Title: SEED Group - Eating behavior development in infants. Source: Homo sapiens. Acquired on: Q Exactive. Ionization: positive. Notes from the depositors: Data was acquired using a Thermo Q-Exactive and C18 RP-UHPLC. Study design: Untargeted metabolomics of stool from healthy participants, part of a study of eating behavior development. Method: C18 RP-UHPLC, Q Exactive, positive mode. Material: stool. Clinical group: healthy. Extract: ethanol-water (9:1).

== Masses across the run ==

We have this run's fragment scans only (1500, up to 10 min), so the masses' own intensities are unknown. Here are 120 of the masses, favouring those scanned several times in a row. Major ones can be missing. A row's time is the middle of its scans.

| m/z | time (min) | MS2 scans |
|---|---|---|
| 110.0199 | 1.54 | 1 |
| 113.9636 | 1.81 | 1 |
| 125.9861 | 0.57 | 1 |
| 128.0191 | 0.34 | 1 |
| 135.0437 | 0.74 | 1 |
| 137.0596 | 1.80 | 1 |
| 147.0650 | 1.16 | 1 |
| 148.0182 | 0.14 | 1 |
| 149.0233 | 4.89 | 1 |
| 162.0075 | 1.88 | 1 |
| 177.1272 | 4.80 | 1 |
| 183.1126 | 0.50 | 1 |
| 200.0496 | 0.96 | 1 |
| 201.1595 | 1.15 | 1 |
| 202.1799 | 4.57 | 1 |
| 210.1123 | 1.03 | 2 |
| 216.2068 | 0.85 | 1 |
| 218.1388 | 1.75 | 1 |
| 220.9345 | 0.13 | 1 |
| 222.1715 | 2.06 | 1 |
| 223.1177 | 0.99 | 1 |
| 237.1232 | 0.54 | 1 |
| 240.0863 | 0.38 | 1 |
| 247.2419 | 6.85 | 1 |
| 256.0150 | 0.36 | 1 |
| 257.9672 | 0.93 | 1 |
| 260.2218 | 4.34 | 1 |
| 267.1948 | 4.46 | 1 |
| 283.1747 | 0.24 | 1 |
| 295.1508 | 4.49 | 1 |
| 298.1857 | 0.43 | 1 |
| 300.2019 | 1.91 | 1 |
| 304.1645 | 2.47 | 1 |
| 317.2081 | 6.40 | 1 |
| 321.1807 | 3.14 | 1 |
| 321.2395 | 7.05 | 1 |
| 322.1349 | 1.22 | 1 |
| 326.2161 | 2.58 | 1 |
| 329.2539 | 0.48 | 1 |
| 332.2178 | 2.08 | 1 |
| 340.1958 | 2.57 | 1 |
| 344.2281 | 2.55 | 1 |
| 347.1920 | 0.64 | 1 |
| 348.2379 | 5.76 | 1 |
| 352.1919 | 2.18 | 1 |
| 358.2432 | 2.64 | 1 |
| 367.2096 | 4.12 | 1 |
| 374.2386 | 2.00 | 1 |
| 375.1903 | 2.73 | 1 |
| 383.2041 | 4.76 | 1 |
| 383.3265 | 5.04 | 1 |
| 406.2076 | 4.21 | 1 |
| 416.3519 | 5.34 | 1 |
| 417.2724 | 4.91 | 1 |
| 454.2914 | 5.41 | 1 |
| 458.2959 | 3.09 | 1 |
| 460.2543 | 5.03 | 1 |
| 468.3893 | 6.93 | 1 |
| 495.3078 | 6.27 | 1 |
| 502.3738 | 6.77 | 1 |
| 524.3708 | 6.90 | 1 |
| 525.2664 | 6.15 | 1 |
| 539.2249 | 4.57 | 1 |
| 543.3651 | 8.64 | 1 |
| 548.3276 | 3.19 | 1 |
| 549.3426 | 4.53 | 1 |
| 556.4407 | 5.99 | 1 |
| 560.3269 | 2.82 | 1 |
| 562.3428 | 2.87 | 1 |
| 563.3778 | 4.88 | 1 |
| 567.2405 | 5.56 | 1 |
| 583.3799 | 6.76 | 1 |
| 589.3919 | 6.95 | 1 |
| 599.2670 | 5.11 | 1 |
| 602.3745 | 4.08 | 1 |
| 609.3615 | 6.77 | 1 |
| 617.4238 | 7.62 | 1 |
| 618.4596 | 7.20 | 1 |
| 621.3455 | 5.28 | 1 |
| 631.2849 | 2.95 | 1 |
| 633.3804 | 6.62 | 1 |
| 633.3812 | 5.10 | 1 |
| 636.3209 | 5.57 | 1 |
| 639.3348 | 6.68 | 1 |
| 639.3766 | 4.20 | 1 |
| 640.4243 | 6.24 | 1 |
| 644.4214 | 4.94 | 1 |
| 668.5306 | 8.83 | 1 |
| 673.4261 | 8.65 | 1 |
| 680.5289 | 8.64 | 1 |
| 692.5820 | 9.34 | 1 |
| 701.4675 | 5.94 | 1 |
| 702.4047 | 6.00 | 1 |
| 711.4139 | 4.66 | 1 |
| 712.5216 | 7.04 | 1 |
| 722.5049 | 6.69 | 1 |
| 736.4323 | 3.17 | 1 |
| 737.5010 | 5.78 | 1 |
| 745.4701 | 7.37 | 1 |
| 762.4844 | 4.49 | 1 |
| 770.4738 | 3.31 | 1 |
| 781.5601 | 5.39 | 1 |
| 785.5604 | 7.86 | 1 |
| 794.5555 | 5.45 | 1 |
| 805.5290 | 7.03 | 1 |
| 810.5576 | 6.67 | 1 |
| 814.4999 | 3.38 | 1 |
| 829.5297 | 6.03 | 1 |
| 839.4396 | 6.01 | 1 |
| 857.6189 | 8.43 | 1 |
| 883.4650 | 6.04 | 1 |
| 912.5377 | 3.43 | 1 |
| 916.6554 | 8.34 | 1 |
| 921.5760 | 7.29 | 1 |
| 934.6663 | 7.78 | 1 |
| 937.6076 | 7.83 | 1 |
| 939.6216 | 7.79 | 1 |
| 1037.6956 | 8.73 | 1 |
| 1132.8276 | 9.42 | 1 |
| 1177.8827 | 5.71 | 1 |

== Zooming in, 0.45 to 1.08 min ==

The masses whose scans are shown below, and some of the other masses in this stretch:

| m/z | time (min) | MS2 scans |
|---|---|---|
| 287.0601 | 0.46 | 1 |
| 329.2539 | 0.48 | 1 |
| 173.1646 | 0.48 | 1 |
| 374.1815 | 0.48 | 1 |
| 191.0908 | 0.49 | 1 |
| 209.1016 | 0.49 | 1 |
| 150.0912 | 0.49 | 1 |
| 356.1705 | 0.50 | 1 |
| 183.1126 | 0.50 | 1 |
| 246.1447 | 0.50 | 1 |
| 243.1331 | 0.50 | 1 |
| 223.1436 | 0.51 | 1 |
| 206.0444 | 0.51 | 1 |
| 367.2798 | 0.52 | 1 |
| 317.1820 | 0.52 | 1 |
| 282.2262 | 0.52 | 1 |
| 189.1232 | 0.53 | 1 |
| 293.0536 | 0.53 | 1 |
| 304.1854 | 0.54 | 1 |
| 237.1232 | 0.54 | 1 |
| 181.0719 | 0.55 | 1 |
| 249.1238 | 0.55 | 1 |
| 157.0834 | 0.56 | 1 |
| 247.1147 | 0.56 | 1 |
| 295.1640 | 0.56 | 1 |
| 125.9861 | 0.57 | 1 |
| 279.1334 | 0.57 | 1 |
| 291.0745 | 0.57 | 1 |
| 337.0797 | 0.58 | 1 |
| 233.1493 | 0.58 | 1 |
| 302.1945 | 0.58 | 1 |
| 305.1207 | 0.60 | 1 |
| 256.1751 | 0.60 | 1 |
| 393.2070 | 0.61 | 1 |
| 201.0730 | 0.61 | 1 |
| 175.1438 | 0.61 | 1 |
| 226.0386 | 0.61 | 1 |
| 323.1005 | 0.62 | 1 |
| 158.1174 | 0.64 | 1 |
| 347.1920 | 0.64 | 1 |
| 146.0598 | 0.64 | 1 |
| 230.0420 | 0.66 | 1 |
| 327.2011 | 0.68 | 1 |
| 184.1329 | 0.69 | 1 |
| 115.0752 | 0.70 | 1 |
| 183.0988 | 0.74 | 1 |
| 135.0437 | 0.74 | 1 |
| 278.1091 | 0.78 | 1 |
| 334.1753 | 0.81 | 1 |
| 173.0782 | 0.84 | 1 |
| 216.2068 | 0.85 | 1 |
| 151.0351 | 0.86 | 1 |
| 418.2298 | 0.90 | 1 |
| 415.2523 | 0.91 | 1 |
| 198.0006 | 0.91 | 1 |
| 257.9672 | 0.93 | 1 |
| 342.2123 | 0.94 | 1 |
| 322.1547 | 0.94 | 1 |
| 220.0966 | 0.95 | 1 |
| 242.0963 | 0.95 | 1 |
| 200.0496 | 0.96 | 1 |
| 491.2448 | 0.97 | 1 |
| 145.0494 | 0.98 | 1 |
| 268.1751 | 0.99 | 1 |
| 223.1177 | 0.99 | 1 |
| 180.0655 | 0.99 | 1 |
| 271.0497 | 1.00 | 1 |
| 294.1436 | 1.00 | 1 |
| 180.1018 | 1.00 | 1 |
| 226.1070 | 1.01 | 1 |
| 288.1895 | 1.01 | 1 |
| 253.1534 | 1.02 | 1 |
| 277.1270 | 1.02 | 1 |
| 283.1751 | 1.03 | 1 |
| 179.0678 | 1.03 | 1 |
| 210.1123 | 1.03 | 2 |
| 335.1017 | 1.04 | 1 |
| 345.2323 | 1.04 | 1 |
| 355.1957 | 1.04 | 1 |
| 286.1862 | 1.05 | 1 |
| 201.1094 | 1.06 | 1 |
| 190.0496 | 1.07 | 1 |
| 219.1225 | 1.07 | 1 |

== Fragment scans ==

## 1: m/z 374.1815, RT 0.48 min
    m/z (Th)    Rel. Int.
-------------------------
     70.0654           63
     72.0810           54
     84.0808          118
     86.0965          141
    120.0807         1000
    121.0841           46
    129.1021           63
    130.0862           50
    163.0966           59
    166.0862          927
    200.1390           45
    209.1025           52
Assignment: By mass alone: 120.0807 C8H10N+, 86.0965 C5H12N+, 84.0808 C5H10N+, 72.0810 C4H10N+, 70.0654 C4H8N+. Commonly read as 120.0807 (phenylalanine immonium), though other structures fit. No formula scored well. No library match.

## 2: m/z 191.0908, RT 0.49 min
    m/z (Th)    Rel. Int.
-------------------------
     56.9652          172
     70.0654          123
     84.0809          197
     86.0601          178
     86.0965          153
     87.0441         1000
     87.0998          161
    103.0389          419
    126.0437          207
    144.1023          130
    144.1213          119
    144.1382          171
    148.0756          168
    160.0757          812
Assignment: By mass alone: 103.0389 C4H7O3+, 87.0441 C4H7O2+, 86.0965 C5H12N+, 86.0601 C4H8NO+, 84.0809 C5H10N+, 70.0654 C4H8N+. Commonly read as 86.0965 (leucine or isoleucine immonium), 84.0809 (lysine or pipecolate immonium), though other structures fit. No formula scored well. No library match.

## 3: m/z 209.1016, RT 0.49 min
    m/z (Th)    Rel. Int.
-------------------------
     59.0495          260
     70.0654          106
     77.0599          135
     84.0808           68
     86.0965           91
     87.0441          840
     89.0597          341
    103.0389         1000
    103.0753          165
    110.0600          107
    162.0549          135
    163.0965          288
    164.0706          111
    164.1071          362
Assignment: Neutral losses: CH2O2 to 163.0965, C5H8O4 to 77.0599. By mass alone: 103.0389 C4H7O3+, 89.0597 C4H9O2+, 87.0441 C4H7O2+, 86.0965 C5H12N+, 84.0808 C5H10N+, 77.0599 C3H9O2+, 70.0654 C4H8N+, 59.0495 C3H7O+. Commonly read as 89.0597 (polyethylene glycol unit), though other structures fit. No formula scored well. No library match.

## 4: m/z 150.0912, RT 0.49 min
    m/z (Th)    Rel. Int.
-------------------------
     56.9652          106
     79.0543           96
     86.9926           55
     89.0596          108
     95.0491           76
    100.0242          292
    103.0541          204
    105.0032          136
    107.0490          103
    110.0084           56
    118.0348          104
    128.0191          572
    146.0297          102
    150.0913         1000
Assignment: Tentative composition C9H12NO+.

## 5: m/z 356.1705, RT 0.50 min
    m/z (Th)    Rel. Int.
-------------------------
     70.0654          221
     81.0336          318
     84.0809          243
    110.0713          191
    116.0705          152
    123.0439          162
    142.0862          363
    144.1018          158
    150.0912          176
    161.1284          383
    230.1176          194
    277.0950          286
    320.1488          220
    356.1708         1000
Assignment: Tentative composition C17H26NO7+. This scan alone may not settle the call. Estimated probability 0.79.
Annotated peaks:
- 70.0654 C4H8N+
- 81.0336 C5H5O+
- 84.0809 C5H10N+
- 116.0705 C5H10NO2+
- 123.0439 C7H7O2+
- 142.0862 C7H12NO2+
- 144.1018 C7H14NO2+
- 150.0912 C9H12NO+
- 230.1176 C14H16NO2+
- 277.0950 C14H15NO5+•
- 320.1488 C17H22NO5+ (loss of 2 H2O)
- 356.1708 C17H26NO7+ (precursor)

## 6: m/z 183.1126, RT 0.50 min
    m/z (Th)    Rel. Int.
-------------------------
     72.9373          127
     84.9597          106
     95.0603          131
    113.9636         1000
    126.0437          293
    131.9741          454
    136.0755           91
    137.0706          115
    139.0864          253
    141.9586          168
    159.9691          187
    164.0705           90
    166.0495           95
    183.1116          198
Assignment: Likely formula C9H14N2O2 ([M+H]+, ion C9H15N2O2+). Some main peaks are unassigned, so the spectrum may be mixed.

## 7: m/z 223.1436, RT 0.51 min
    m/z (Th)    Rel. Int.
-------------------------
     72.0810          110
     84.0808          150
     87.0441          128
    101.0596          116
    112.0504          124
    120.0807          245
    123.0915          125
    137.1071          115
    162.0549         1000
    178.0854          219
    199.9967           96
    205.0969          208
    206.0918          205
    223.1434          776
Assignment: Tentative composition C12H19N2O2+. This scan alone may not settle the call.

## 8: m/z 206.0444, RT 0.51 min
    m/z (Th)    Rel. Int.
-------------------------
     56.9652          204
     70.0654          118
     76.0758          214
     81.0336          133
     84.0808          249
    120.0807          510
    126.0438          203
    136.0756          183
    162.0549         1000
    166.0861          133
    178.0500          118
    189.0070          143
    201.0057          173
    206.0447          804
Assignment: The ion is C10H8NO4+.

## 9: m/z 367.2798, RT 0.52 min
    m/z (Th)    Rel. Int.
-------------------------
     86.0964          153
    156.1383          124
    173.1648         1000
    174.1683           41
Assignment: By mass alone: 156.1383 C9H18NO+, 86.0964 C5H12N+. Commonly read as 86.0964 (leucine or isoleucine immonium), though other structures fit. No formula scored well. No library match.

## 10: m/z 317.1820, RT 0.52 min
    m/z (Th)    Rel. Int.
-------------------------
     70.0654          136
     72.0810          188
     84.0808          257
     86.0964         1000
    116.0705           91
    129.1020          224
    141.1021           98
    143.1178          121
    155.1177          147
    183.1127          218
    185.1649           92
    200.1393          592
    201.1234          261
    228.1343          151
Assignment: Likely formula C13H24N4O5 ([M+H]+, ion C13H25N4O5+). Estimated probability 0.82.
Annotated peaks:
- 70.0654 C4H8N+
- 72.0810 C4H10N+
- 84.0808 C5H10N+
- 86.0964 C5H12N+
- 116.0705 C5H10NO2+
- 129.1020 C6H13N2O+
- 141.1021 C7H13N2O+
- 143.1178 C7H15N2O+
- 155.1177 C8H15N2O+
- 183.1127 C9H15N2O2+
- 185.1649 C10H21N2O+
- 200.1393 C9H18N3O2+
- 201.1234 C9H17N2O3+
- 228.1343 C10H18N3O3+ (loss of C3H7NO2)

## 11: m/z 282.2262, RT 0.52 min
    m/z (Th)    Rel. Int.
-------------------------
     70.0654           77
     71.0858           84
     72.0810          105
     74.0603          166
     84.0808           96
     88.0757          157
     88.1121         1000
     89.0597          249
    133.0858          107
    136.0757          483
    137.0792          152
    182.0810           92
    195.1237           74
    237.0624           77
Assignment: By mass alone: 88.1121 C5H14N+, 84.0808 C5H10N+, 74.0603 C3H8NO+, 72.0810 C4H10N+, 71.0858 C5H11+, 70.0654 C4H8N+. No formula scored well. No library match.

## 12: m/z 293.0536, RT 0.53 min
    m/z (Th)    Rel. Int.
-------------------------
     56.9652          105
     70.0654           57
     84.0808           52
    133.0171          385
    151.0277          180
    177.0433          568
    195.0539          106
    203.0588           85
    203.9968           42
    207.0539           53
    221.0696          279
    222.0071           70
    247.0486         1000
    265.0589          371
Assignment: Reads as calcium adduct ion (CaC9H17O8+). Estimated probability 0.74.

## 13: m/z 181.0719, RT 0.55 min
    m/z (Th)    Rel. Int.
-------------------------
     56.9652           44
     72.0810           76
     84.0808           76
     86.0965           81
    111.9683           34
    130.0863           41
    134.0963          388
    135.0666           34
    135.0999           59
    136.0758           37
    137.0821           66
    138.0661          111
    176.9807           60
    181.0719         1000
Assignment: Likely formula C7H8N4O2 ([M+H]+, ion C7H9N4O2+).

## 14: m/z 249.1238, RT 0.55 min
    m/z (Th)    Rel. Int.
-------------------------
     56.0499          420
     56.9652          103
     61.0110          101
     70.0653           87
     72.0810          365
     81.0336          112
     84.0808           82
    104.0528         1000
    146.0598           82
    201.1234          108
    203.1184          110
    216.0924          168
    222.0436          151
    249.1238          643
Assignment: Tentative composition C13H17N2O3+.

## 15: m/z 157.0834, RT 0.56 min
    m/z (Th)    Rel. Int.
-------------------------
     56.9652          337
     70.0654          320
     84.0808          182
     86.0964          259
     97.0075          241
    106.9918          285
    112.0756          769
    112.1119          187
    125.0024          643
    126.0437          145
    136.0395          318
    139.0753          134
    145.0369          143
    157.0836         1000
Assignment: By mass alone: 84.0808 C5H10N+. Commonly read as 84.0808 (lysine or pipecolate immonium), though other structures fit. No formula scored well. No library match.

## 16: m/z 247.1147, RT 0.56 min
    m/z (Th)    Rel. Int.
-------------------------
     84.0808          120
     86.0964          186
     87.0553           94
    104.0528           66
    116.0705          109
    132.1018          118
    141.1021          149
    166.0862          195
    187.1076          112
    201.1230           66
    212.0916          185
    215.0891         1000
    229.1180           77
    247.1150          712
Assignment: Neutral losses: CH4O to 215.0891. By mass alone: 116.0705 C5H10NO2+, 87.0553 C3H7N2O+, 86.0964 C5H12N+, 84.0808 C5H10N+. Commonly read as 86.0964 (leucine or isoleucine immonium), though other structures fit. No formula scored well. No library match.

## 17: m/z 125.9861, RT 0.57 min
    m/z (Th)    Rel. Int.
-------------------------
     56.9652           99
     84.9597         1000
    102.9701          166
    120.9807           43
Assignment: Reads as calcium adduct ion (CaC3H4NO2+). Estimated probability 0.65.

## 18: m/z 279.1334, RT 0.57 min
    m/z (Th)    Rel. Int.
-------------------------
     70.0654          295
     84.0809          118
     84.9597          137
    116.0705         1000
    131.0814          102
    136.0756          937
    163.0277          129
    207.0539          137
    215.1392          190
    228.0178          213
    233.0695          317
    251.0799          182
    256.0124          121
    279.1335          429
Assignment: Likely tyrosyl-proline, NC(Cc1ccc(O)cc1)C(=O)N1CCCC1C(=O)O or a close isomer (C14H18N2O4, [M+H]+). Estimated probability 0.75. Likely class: Carboxylic acids and derivatives.
Candidates for C14H18N2O4 [M+H]+, with the chance of each:
- tyrosyl-proline, NC(Cc1ccc(O)cc1)C(=O)N1CCCC1C(=O)O 43%
- something else 57%
Annotated peaks:
- 70.0654 C4H8N+
- 84.0809 C5H10N+
- 116.0705 C5H10NO2+
- 131.0814 C5H11N2O2+
- 136.0756 C8H10NO+
- 279.1335 C14H19N2O4+ (precursor)

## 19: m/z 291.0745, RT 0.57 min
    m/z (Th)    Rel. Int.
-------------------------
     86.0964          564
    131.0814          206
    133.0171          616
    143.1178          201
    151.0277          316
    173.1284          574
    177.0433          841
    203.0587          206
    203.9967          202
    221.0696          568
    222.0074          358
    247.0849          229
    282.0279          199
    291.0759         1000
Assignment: Neutral losses: CO2 to 247.0849. By mass alone: 131.0814 C5H11N2O2+, 86.0964 C5H12N+. Commonly read as 86.0964 (leucine or isoleucine immonium), though other structures fit. No formula scored well. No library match.

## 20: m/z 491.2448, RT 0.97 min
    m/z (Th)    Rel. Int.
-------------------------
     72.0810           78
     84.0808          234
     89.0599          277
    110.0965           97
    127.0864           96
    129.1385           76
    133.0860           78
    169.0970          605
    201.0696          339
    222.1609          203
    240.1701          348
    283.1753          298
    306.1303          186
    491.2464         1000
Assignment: By mass alone: 129.1385 C7H17N2+, 110.0965 C7H12N+, 89.0599 C4H9O2+, 84.0808 C5H10N+, 72.0810 C4H10N+. Commonly read as 89.0599 (polyethylene glycol unit), 84.0808 (lysine or pipecolate immonium), though other structures fit. No formula scored well. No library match.

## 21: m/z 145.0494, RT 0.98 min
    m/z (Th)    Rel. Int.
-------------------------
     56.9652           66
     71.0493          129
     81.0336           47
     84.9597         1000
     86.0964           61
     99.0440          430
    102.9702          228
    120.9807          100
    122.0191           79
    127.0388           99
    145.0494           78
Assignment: Tentative composition C6H9O4+. Some main peaks are unassigned, so the spectrum may be mixed.

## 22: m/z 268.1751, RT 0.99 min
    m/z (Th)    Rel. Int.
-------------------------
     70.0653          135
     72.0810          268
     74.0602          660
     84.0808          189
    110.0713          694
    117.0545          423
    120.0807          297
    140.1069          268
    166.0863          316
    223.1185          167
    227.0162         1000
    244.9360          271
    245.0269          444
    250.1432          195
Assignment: Tentative composition C11H26NO6+. The call may need more than this one scan. Estimated probability 0.60.
Annotated peaks:
- 117.0545 C5H9O3+
- 166.0863 C9H12NO2+
- 223.1185 C9H19O6+ (loss of C2H7N)

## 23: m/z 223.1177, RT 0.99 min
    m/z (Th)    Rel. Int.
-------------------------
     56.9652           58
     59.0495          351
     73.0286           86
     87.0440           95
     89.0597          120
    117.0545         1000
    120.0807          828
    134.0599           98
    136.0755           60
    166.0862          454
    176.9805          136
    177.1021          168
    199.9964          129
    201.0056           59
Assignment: By mass alone: 120.0807 C8H10N+, 117.0545 C5H9O3+, 89.0597 C4H9O2+, 87.0440 C4H7O2+, 73.0286 C3H5O2+, 59.0495 C3H7O+. Commonly read as 120.0807 (phenylalanine immonium), though other structures fit. No formula scored well. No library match.

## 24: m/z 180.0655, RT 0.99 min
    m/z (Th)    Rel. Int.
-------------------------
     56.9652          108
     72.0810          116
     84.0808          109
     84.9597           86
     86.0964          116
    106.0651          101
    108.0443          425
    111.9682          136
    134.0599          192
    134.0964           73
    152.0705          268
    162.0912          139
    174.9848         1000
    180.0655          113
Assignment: Tentative composition C9H10NO3+.

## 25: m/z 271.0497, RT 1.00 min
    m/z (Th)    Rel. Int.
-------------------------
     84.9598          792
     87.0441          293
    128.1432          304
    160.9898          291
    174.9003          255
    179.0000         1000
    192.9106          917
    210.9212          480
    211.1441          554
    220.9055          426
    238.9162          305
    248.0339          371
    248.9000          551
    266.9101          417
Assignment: Reads as iron adduct ion (FeC7H20N2O3Cl+). Estimated probability 0.78.

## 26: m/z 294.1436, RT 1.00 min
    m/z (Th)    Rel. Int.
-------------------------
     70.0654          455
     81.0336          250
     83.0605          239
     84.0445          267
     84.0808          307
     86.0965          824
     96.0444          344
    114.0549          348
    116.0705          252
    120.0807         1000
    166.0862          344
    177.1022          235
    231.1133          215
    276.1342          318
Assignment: Tentatively Gln-Phe, NC(=O)CCC(N)C(=O)NC(Cc1ccccc1)C(=O)O or a related isomer (C14H19N3O4, [M+H]+). Estimated probability 0.51. Likely class: Carboxylic acids and derivatives.
Candidates for C14H19N3O4 [M+H]+, with the chance of each:
- Gln-Phe, NC(=O)CCC(N)C(=O)NC(Cc1ccccc1)C(=O)O 42%
- Phe-Gln, NC(=O)CCC(NC(=O)C(N)Cc1ccccc1)C(=O)O 3%
- something else 55%
Annotated peaks:
- 70.0654 C4H8N+
- 81.0336 C5H5O+
- 83.0605 C4H7N2+
- 84.0445 C4H6NO+
- 84.0808 C5H10N+
- 86.0965 C5H12N+
- 96.0444 C5H6NO+
- 114.0549 C5H8NO2+
- 116.0705 C5H10NO2+
- 120.0807 C8H10N+
- 166.0862 C9H12NO2+
- 177.1022 C10H13N2O+
- 231.1133 C13H15N2O2+ (loss of CH5NO2)
- 276.1342 C14H18N3O3+ (loss of H2O)

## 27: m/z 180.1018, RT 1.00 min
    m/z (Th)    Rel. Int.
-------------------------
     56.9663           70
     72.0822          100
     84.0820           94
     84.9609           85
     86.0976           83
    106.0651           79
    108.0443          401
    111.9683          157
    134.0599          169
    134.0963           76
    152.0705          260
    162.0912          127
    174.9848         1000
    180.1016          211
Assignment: Likely formula C10H13NO2 ([M+H]+, ion C10H14NO2+).

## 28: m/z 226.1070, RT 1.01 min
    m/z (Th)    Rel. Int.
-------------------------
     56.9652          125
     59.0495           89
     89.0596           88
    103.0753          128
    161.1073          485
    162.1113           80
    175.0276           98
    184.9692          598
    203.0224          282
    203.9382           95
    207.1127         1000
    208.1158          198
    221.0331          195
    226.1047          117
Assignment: Tentative composition C11H16NO4+. Some main peaks are unassigned, so the spectrum may be mixed.

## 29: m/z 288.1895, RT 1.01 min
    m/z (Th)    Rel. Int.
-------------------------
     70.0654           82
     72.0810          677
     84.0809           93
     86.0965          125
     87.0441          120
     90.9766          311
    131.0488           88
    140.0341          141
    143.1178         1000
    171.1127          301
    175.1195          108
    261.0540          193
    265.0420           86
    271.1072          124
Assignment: Tentative composition C13H26N3O4+. This scan alone may not settle the call. Estimated probability 0.86.
Candidates for C13H25N3O4 [M+H]+, with the chance of each:
- Gly-Val-Ile, CCC(C)C(NC(=O)C(NC(=O)CN)C(C)C)C(=O)O 11%
- Gly-Val-Leu, CC(C)CC(NC(=O)C(NC(=O)CN)C(C)C)C(=O)O 6%
- Gly-Ile-Val, CCC(C)C(NC(=O)CN)C(=O)NC(C(=O)O)C(C)C 5%
- something else 78%
Annotated peaks:
- 70.0654 C4H8N+
- 72.0810 C4H10N+
- 84.0809 C5H10N+
- 86.0965 C5H12N+
- 87.0441 C4H7O2+
- 131.0488 C9H7O+
- 140.0341 C6H6NO3+
- 143.1178 C7H15N2O+
- 171.1127 C8H15N2O2+

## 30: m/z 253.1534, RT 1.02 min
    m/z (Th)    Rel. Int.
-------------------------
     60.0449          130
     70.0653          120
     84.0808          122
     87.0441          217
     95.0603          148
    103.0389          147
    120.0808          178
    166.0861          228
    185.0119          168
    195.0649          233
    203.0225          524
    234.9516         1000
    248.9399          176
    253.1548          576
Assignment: Tentative composition C13H21N2O3+. This scan alone may not settle the call.

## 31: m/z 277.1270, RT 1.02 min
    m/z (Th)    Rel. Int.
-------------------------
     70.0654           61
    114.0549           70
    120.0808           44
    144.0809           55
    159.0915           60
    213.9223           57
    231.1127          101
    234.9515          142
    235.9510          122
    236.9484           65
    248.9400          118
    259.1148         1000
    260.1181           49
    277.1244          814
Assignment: By mass alone: 114.0549 C5H8NO2+, 70.0654 C4H8N+. No formula scored well. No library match.

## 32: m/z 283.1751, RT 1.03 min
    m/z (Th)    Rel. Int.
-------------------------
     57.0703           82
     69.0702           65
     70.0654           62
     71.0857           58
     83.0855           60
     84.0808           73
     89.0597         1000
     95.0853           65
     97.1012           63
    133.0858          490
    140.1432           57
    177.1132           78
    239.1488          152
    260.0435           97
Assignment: [M+H]+ of C12H26O7, probably Hexaethylene glycol, OCCOCCOCCOCCOCCOCCO. Estimated probability 0.78.
Candidates for C12H26O7 [M+H]+, with the chance of each:
- Hexaethylene glycol, OCCOCCOCCOCCOCCOCCO 78%
- something else 22%
Annotated peaks:
- 57.0703 C4H9+
- 69.0702 C5H9+
- 71.0857 C5H11+
- 83.0855 C6H11+
- 89.0597 C4H9O2+
- 95.0853 C7H11+
- 97.1012 C7H13+
- 239.1488 C10H23O6+ (loss of C2H4O)

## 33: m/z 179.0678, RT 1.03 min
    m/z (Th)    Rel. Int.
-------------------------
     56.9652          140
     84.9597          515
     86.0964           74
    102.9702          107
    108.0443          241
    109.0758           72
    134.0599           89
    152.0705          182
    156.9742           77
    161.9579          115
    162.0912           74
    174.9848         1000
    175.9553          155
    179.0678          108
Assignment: The ion is C8H12NaO3+. Another ion of the same compound would help confirm this. Some main peaks are unassigned, so the spectrum may be mixed.

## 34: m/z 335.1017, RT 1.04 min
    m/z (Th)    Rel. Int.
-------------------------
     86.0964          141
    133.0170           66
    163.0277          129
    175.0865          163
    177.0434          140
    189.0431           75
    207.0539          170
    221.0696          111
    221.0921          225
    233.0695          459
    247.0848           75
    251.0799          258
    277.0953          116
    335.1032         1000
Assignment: Reads as calcium adduct ion (CaC10H21N3O7+). Estimated probability 0.58.

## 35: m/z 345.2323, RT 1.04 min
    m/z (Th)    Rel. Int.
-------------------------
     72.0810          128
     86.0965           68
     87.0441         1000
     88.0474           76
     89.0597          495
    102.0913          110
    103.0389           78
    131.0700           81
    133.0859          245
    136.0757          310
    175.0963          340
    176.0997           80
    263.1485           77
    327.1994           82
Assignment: By mass alone: 136.0757 C8H10NO+, 103.0389 C4H7O3+, 89.0597 C4H9O2+, 87.0441 C4H7O2+, 86.0965 C5H12N+, 72.0810 C4H10N+. Commonly read as 136.0757 (tyrosine immonium), 89.0597 (polyethylene glycol unit), though other structures fit. No formula scored well. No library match.

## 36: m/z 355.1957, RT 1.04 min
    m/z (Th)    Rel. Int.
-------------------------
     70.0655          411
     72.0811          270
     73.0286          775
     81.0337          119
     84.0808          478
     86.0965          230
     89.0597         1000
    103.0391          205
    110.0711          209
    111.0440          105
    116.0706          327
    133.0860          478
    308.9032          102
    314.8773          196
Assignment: By mass alone: 116.0706 C5H10NO2+, 111.0440 C6H7O2+, 110.0711 C5H8N3+, 103.0391 C4H7O3+, 89.0597 C4H9O2+, 86.0965 C5H12N+, 84.0808 C5H10N+, 81.0337 C5H5O+, 73.0286 C3H5O2+, 72.0811 C4H10N+, 70.0655 C4H8N+. Commonly read as 110.0711 (histidine immonium), 89.0597 (polyethylene glycol unit), 86.0965 (leucine or isoleucine immonium), though other structures fit. No formula scored well. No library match.

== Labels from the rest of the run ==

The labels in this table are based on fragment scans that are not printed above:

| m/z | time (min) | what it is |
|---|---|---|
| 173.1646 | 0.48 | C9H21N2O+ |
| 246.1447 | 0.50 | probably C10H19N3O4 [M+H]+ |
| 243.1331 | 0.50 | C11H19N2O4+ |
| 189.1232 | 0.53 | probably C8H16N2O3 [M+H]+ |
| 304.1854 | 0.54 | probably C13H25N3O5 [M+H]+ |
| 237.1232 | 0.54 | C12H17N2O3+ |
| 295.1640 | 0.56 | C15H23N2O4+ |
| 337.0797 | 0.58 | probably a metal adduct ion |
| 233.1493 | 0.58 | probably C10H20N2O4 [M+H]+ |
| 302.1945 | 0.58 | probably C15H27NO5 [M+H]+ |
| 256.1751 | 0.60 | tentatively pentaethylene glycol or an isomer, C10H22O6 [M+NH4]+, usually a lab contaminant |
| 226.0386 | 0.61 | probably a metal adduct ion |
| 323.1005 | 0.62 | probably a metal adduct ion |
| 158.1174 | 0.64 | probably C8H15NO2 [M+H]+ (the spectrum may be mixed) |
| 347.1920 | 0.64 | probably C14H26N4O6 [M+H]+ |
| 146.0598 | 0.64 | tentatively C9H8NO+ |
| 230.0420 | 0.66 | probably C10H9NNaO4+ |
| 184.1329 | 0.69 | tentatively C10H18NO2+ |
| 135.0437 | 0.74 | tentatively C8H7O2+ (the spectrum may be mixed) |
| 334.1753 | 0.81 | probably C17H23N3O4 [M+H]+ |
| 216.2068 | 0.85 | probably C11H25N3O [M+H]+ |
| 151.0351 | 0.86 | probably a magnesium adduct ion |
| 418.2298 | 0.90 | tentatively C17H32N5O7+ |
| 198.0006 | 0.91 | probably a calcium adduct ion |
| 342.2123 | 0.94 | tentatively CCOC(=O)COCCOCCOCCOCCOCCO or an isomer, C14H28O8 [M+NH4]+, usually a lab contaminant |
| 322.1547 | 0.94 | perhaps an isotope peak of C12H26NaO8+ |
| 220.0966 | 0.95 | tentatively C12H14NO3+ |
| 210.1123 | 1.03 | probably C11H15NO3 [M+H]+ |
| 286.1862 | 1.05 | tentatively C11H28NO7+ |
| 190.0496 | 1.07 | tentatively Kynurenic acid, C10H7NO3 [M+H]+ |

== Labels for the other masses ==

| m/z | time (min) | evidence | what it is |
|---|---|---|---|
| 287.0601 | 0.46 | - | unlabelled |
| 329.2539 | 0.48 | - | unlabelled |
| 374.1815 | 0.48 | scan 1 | unlabelled |
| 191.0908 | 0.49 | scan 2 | unlabelled |
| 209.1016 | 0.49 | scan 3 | unlabelled |
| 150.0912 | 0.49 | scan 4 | tentatively C9H12NO+ |
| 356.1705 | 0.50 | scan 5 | tentatively C17H26NO7+ |
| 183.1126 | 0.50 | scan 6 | probably C9H14N2O2 [M+H]+ (the spectrum may be mixed) |
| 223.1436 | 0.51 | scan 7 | tentatively C12H19N2O2+ |
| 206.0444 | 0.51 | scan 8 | probably C10H8NO4+ |
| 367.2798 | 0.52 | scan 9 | unlabelled |
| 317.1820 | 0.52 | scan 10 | probably C13H24N4O5 [M+H]+ |
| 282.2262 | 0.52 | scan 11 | unlabelled |
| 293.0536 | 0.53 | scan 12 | probably a calcium adduct ion |
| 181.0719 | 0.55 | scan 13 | probably C7H8N4O2 [M+H]+ |
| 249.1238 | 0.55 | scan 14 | tentatively C13H17N2O3+ |
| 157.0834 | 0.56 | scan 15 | unlabelled |
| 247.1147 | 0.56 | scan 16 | unlabelled |
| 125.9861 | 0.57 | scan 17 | probably a calcium adduct ion |
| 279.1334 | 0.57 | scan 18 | likely tyrosyl-proline or an isomer, C14H18N2O4 [M+H]+ |
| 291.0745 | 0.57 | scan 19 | unlabelled |
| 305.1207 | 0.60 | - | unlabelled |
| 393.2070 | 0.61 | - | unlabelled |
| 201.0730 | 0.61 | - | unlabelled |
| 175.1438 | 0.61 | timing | probably [M+NH4]+ of the molecule that gives 158.1174 (C8H15NO2) |
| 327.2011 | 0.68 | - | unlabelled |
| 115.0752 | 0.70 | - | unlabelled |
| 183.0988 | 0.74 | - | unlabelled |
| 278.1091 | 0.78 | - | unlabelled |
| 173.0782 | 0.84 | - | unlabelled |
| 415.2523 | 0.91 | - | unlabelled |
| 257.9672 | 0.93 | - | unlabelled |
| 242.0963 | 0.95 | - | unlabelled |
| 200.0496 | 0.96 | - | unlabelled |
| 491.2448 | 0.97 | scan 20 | unlabelled |
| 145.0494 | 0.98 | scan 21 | tentatively C6H9O4+ (the spectrum may be mixed) |
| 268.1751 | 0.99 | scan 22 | tentatively C11H26NO6+ |
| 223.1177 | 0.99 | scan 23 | unlabelled |
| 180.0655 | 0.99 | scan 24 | tentatively C9H10NO3+ |
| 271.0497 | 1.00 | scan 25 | probably an iron adduct ion |
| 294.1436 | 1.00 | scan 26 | tentatively Gln-Phe or an isomer, C14H19N3O4 [M+H]+ |
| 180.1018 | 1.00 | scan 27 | probably C10H13NO2 [M+H]+ |
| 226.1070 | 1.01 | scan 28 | tentatively C11H16NO4+ (the spectrum may be mixed) |
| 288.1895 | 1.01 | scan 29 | tentatively C13H26N3O4+ |
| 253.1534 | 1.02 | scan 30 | tentatively C13H21N2O3+ |
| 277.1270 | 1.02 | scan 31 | unlabelled |
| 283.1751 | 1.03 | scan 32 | likely Hexaethylene glycol, C12H26O7 [M+H]+, usually a lab contaminant |
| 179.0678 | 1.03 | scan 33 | probably C8H12NaO3+ (the spectrum may be mixed) |
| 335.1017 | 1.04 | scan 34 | probably a calcium adduct ion |
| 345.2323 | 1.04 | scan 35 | unlabelled |
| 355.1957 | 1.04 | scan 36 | unlabelled |
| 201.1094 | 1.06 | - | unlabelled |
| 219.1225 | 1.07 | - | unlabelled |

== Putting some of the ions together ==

- At 0.64 min, 2 masses probably come from one molecule, C8H15NO2: 158.1174 [M+H]+ and 175.1438 [M+NH4]+.